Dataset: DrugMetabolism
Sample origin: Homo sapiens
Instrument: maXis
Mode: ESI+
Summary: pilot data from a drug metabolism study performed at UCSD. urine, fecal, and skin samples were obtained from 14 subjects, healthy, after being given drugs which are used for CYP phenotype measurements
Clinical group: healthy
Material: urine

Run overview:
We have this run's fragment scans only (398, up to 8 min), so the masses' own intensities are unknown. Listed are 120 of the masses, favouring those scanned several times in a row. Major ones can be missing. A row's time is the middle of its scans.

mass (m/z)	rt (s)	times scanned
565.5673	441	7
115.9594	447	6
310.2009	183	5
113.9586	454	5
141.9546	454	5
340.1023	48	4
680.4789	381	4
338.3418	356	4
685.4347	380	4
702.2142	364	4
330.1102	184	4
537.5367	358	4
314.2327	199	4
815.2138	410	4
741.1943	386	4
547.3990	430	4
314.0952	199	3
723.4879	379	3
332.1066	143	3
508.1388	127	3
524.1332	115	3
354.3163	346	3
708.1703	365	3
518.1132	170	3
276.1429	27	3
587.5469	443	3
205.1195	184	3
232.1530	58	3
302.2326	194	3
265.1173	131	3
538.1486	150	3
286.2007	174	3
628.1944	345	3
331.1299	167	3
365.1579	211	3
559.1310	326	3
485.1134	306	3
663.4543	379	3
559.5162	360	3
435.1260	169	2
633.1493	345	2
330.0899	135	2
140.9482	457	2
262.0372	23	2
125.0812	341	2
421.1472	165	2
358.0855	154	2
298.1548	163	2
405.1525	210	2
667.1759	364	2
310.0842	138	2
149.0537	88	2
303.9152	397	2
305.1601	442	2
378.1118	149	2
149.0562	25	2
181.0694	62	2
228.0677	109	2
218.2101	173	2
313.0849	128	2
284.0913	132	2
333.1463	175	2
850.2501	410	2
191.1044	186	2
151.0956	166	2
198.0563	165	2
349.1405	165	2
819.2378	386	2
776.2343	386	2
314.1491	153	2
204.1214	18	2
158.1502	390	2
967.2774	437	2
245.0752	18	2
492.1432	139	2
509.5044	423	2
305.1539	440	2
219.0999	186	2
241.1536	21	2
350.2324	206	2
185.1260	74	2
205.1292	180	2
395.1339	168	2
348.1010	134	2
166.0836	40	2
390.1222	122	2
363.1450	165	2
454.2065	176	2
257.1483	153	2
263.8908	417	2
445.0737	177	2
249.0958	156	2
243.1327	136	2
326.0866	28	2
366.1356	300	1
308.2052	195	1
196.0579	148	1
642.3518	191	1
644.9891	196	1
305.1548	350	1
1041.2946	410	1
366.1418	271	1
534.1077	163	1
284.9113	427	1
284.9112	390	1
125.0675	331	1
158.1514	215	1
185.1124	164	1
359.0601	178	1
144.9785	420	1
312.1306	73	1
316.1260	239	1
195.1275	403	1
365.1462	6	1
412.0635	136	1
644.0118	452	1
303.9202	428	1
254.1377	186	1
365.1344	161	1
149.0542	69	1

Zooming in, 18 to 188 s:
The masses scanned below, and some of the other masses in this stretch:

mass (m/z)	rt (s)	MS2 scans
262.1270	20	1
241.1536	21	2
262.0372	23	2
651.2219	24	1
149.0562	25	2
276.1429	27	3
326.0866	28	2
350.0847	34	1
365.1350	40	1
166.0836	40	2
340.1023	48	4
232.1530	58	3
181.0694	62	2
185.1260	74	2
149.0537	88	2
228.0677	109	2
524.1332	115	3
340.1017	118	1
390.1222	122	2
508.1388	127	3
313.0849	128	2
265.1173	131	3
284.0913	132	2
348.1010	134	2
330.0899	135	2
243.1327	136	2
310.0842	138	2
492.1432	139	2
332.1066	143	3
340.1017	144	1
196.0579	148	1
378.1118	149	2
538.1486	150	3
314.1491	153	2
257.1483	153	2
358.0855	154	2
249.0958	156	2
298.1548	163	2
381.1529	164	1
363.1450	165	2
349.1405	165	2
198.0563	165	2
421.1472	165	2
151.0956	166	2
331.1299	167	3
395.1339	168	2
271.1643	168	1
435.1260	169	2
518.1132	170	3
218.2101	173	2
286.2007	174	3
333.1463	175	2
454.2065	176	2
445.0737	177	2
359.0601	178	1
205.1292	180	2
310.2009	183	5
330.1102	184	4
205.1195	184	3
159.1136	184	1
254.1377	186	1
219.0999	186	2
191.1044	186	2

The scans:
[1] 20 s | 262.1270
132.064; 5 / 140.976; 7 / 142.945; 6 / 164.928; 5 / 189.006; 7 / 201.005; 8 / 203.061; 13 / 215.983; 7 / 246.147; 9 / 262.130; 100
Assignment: Ion formula probably C11H20NO6+. Another ion of the same compound would help confirm this.

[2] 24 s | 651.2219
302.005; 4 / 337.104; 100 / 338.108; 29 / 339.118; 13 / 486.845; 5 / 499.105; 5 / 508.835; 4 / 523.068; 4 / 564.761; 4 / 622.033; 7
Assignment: Ion formula probably C36H36NaO10+.
Assigned peaks:
  m/z 499.105 C28H19O9+

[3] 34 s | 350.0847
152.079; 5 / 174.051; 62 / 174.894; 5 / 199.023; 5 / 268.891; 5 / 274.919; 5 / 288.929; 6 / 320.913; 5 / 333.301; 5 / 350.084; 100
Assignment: Tentatively Acetaminophen glucuronide, CC(=O)Nc1ccc(OC2OC(C(=O)O)C(O)C(O)C2O)cc1 or a related isomer (C14H17NO8, [M+Na]+). This scan alone may not settle the call.
Assigned peaks:
  m/z 174.051 C8H9NNaO2+
  m/z 199.023 C8H7O6+
  m/z 350.084 precursor

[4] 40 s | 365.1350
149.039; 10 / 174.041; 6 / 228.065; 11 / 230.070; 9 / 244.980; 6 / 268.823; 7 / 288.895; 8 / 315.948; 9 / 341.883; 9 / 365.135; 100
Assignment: Ion formula C20H22NaO5+; adduct and structure open. Another ion of the same compound would help confirm this.

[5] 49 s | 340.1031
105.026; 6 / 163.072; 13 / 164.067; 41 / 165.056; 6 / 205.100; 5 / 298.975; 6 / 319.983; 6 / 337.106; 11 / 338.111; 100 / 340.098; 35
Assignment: Ion formula probably C15H18NO8+. This scan alone may not settle the call. Some main peaks are unassigned, so the spectrum may be mixed.

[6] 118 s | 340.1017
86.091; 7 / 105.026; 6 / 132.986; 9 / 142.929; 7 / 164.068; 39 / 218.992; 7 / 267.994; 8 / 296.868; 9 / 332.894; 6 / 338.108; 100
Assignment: Ion formula probably C15H18NO8+. This scan alone may not settle the call. Some main peaks are unassigned, so the spectrum may be mixed.

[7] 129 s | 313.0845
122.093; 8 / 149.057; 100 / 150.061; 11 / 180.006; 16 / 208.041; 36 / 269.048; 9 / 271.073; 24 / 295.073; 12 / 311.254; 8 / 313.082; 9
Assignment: Ion formula C13H17N2O5S+; adduct and structure open. This scan alone may not settle the call.

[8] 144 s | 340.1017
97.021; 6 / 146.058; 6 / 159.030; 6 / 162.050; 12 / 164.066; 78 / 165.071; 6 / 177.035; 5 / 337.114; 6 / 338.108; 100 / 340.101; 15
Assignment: Ion formula probably C15H18NO8+. This scan alone may not settle the call.

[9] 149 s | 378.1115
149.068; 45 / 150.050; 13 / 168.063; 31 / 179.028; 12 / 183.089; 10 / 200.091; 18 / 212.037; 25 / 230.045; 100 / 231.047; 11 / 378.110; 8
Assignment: C17H20N3O5S+; most likely C17H19N3O5S as [M+H]+. No structure assigned. Likely class: Benzimidazoles.
Assigned peaks:
  m/z 150.050 C3H8N3O4+
  m/z 179.028 C8H7N2OS+
  m/z 200.091 C9H14NO4+
  m/z 212.037 C9H10NO3S+
  m/z 378.110 precursor

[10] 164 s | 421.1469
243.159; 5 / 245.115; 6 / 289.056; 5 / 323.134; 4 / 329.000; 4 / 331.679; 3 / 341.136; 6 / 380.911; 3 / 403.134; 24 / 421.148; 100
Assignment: C19H26NaO9+; most likely C19H26O9 as [M+Na]+. No structure assigned. This scan alone may not settle the call.
Assigned peaks:
  m/z 243.159 C13H23O4+
  m/z 289.056 C11H13O9+
  m/z 323.134 C13H23O9+ loss of C6H3Na
  m/z 341.136 C18H22NaO5+ loss of CH4O4
  m/z 403.134 C19H24NaO8+ loss of H2O
  m/z 421.148 precursor

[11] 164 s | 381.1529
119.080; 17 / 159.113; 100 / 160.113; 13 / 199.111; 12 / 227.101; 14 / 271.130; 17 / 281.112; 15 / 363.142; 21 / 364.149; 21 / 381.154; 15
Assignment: Ion formula C19H25O8+; adduct and structure open. This scan alone may not settle the call. Some main peaks are unassigned, so the spectrum may be mixed.

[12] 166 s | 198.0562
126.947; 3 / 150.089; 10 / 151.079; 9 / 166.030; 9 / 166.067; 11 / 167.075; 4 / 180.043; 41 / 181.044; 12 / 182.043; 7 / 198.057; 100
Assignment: Ion formula C9H12NO2S+; adduct and structure open. This scan alone may not settle the call.

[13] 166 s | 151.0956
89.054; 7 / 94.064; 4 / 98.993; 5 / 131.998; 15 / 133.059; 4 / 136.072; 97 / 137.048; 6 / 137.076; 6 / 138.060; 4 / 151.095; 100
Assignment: Ion formula probably C6H15O4+. This scan alone may not settle the call.
Ranked candidates for C6H14O4 [M+H]+:
  Triethylene glycol, OCCOCCOCCO (0.09)
  4-(hydroxymethyl)pentane-1,2,5-triol, OCC(O)CC(CO)CO (0.03)
  none of these (0.88)

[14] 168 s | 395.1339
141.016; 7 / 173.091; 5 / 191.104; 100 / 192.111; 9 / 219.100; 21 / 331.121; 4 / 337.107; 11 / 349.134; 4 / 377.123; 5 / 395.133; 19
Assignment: Ion formula probably C19H23O9+. This scan alone may not settle the call.
Ranked candidates for C19H24O10 [M+H-H2O]+:
  CC(Cc1ccc(C(C)C(=O)OC2OC(C(=O)O)C(O)C(O)C2O)cc1)C(=O)O (0.25)
  none of these (0.75)
Assigned peaks:
  m/z 191.104 C12H15O2+
  m/z 219.100 C13H15O3+
  m/z 377.123 C19H21O8+ loss of H2O
  m/z 395.133 precursor

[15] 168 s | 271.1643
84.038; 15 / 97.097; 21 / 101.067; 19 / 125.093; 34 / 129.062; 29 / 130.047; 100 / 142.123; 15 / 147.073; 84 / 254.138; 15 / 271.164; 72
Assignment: Ion formula C13H23N2O4+; adduct and structure open. This scan alone may not settle the call. Some main peaks are unassigned, so the spectrum may be mixed.

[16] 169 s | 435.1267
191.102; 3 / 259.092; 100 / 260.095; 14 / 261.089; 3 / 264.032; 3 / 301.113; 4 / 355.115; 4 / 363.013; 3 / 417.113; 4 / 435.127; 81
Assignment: Ion formula probably C21H23O10+. This scan alone may not settle the call. Some main peaks are unassigned, so the spectrum may be mixed.

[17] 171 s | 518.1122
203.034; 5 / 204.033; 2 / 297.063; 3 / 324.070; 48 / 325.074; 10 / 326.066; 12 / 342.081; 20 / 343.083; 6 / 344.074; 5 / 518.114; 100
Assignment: Tentatively 1-hydroxymidazolam beta-glucuronide, O=C(O)C1OC(OCc2ncc3n2-c2ccc(Cl)cc2C(c2ccccc2F)=NC3)C(O)C(O)C1O or a related isomer (C24H21ClFN3O7, [M+H]+).
Assigned peaks:
  m/z 324.070 C18H12ClFN3+
  m/z 342.081 C18H14ClFN3O+
  m/z 518.114 precursor

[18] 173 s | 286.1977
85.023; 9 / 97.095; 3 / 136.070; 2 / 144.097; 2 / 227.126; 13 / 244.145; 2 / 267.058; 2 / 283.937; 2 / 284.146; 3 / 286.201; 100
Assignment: Ion formula C15H28NO4+; adduct and structure open. This scan alone may not settle the call.

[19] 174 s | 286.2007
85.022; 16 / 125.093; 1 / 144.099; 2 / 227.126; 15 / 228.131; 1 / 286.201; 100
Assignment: Ion formula C15H28NO4+; adduct and structure open.

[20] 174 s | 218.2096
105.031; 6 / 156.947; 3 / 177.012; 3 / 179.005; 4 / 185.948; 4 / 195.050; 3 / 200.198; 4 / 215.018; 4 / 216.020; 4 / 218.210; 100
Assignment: Ion formula probably C12H28NO2+. This scan alone may not settle the call.

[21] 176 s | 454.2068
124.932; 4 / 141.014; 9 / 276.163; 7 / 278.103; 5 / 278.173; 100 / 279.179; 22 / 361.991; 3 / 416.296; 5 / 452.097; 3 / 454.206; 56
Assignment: C22H32NO9+; most likely C22H31NO9 as [M+H]+. No structure assigned. This scan alone may not settle the call.
Ranked candidates for C22H31NO9 [M+H]+:
  O=C(O)C1OC(Oc2cc(CCCCC(=O)N3CCCCC3)ccc2O)C(O)C(O)C1O (in silico) (0.07)
  O=C(O)C1OC(Oc2ccc(CCCCC(=O)N3CCCCC3)cc2O)C(O)C(O)C1O (in silico) (0.07)
  none of these (0.86)
Assigned peaks:
  m/z 278.103 C14H16NO5+
  m/z 278.173 C16H24NO3+
  m/z 454.206 precursor

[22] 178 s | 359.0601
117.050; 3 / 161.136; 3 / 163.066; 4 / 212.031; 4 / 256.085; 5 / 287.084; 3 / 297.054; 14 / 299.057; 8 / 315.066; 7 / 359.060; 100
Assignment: Unassigned.

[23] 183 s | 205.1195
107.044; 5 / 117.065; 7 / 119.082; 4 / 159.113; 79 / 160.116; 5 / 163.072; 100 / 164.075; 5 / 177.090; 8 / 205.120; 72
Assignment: Mass differences fit C3H6 to 163.072, CH2O2 to 159.113. Tentative formulas, best first: C8H17N2O4+, score 0.25; C11H18NaO2+, score 0.09.

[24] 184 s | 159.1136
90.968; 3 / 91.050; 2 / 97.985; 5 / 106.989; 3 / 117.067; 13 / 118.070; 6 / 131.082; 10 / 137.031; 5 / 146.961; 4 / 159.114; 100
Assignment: Mass differences fit C2H4 to 131.082, C3H6 to 117.067, C5H8 to 91.050.

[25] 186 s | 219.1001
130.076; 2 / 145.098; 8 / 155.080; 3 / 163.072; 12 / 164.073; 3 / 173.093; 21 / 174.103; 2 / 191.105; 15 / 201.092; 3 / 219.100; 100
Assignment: Ion formula C13H15O3+; adduct and structure open. This scan alone may not settle the call.

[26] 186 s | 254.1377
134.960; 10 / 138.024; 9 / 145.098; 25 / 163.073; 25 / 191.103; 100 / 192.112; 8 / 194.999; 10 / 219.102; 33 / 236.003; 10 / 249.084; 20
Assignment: Ion formula C13H20NO4+; adduct and structure open. This scan alone may not settle the call. Some main peaks are unassigned, so the spectrum may be mixed.

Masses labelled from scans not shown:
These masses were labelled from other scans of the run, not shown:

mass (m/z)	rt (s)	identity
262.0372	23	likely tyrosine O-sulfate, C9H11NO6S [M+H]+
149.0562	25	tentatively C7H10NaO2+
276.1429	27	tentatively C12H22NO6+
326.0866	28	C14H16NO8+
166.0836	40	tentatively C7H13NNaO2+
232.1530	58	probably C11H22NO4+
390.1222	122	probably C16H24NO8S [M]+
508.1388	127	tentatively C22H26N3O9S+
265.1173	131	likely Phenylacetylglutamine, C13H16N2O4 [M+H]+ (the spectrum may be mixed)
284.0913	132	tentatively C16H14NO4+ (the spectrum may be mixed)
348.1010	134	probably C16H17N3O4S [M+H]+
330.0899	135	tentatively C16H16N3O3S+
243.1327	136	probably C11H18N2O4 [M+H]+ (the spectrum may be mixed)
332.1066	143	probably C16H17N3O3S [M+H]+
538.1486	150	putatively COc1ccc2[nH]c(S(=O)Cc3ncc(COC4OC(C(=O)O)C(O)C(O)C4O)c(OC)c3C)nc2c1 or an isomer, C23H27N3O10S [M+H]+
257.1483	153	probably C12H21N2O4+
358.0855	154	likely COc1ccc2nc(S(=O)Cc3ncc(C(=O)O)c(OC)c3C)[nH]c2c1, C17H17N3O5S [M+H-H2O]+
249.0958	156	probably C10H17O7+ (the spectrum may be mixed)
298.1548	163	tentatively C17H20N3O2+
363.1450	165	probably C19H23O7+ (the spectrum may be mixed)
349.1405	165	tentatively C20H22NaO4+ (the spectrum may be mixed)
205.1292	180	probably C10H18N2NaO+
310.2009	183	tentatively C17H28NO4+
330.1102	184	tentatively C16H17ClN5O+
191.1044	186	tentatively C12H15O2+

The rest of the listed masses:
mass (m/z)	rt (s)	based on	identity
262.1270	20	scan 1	tentatively C11H20NO6+
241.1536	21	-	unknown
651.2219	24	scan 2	tentatively C36H36NaO10+
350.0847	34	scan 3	tentatively Acetaminophen glucuronide or an isomer, C14H17NO8 [M+Na]+
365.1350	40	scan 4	probably C20H22NaO5+
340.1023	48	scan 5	tentatively C15H18NO8+ (the spectrum may be mixed)
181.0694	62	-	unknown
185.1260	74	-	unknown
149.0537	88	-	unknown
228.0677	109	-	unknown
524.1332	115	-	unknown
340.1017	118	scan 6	tentatively C15H18NO8+ (the spectrum may be mixed)
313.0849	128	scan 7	probably C13H17N2O5S+
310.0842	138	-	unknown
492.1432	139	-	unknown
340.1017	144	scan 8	tentatively C15H18NO8+
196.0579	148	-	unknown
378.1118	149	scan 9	probably C17H19N3O5S [M+H]+
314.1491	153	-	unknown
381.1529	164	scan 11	probably C19H25O8+ (the spectrum may be mixed)
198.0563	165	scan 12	probably C9H12NO2S+
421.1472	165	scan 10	probably C19H26O9 [M+Na]+
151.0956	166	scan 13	tentatively C6H15O4+
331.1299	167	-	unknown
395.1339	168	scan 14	tentatively C19H23O9+
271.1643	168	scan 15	probably C13H23N2O4+ (the spectrum may be mixed)
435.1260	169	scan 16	tentatively C21H23O10+ (the spectrum may be mixed)
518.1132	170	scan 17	tentatively 1-hydroxymidazolam beta-glucuronide or an isomer, C24H21ClFN3O7 [M+H]+
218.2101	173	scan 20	tentatively C12H28NO2+
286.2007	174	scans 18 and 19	probably C15H28NO4+
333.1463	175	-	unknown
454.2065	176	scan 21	probably C22H31NO9 [M+H]+
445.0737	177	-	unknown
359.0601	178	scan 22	unknown
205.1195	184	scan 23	unknown
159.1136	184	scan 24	unknown
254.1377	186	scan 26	probably C13H20NO4+ (the spectrum may be mixed)
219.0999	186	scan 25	probably C13H15O3+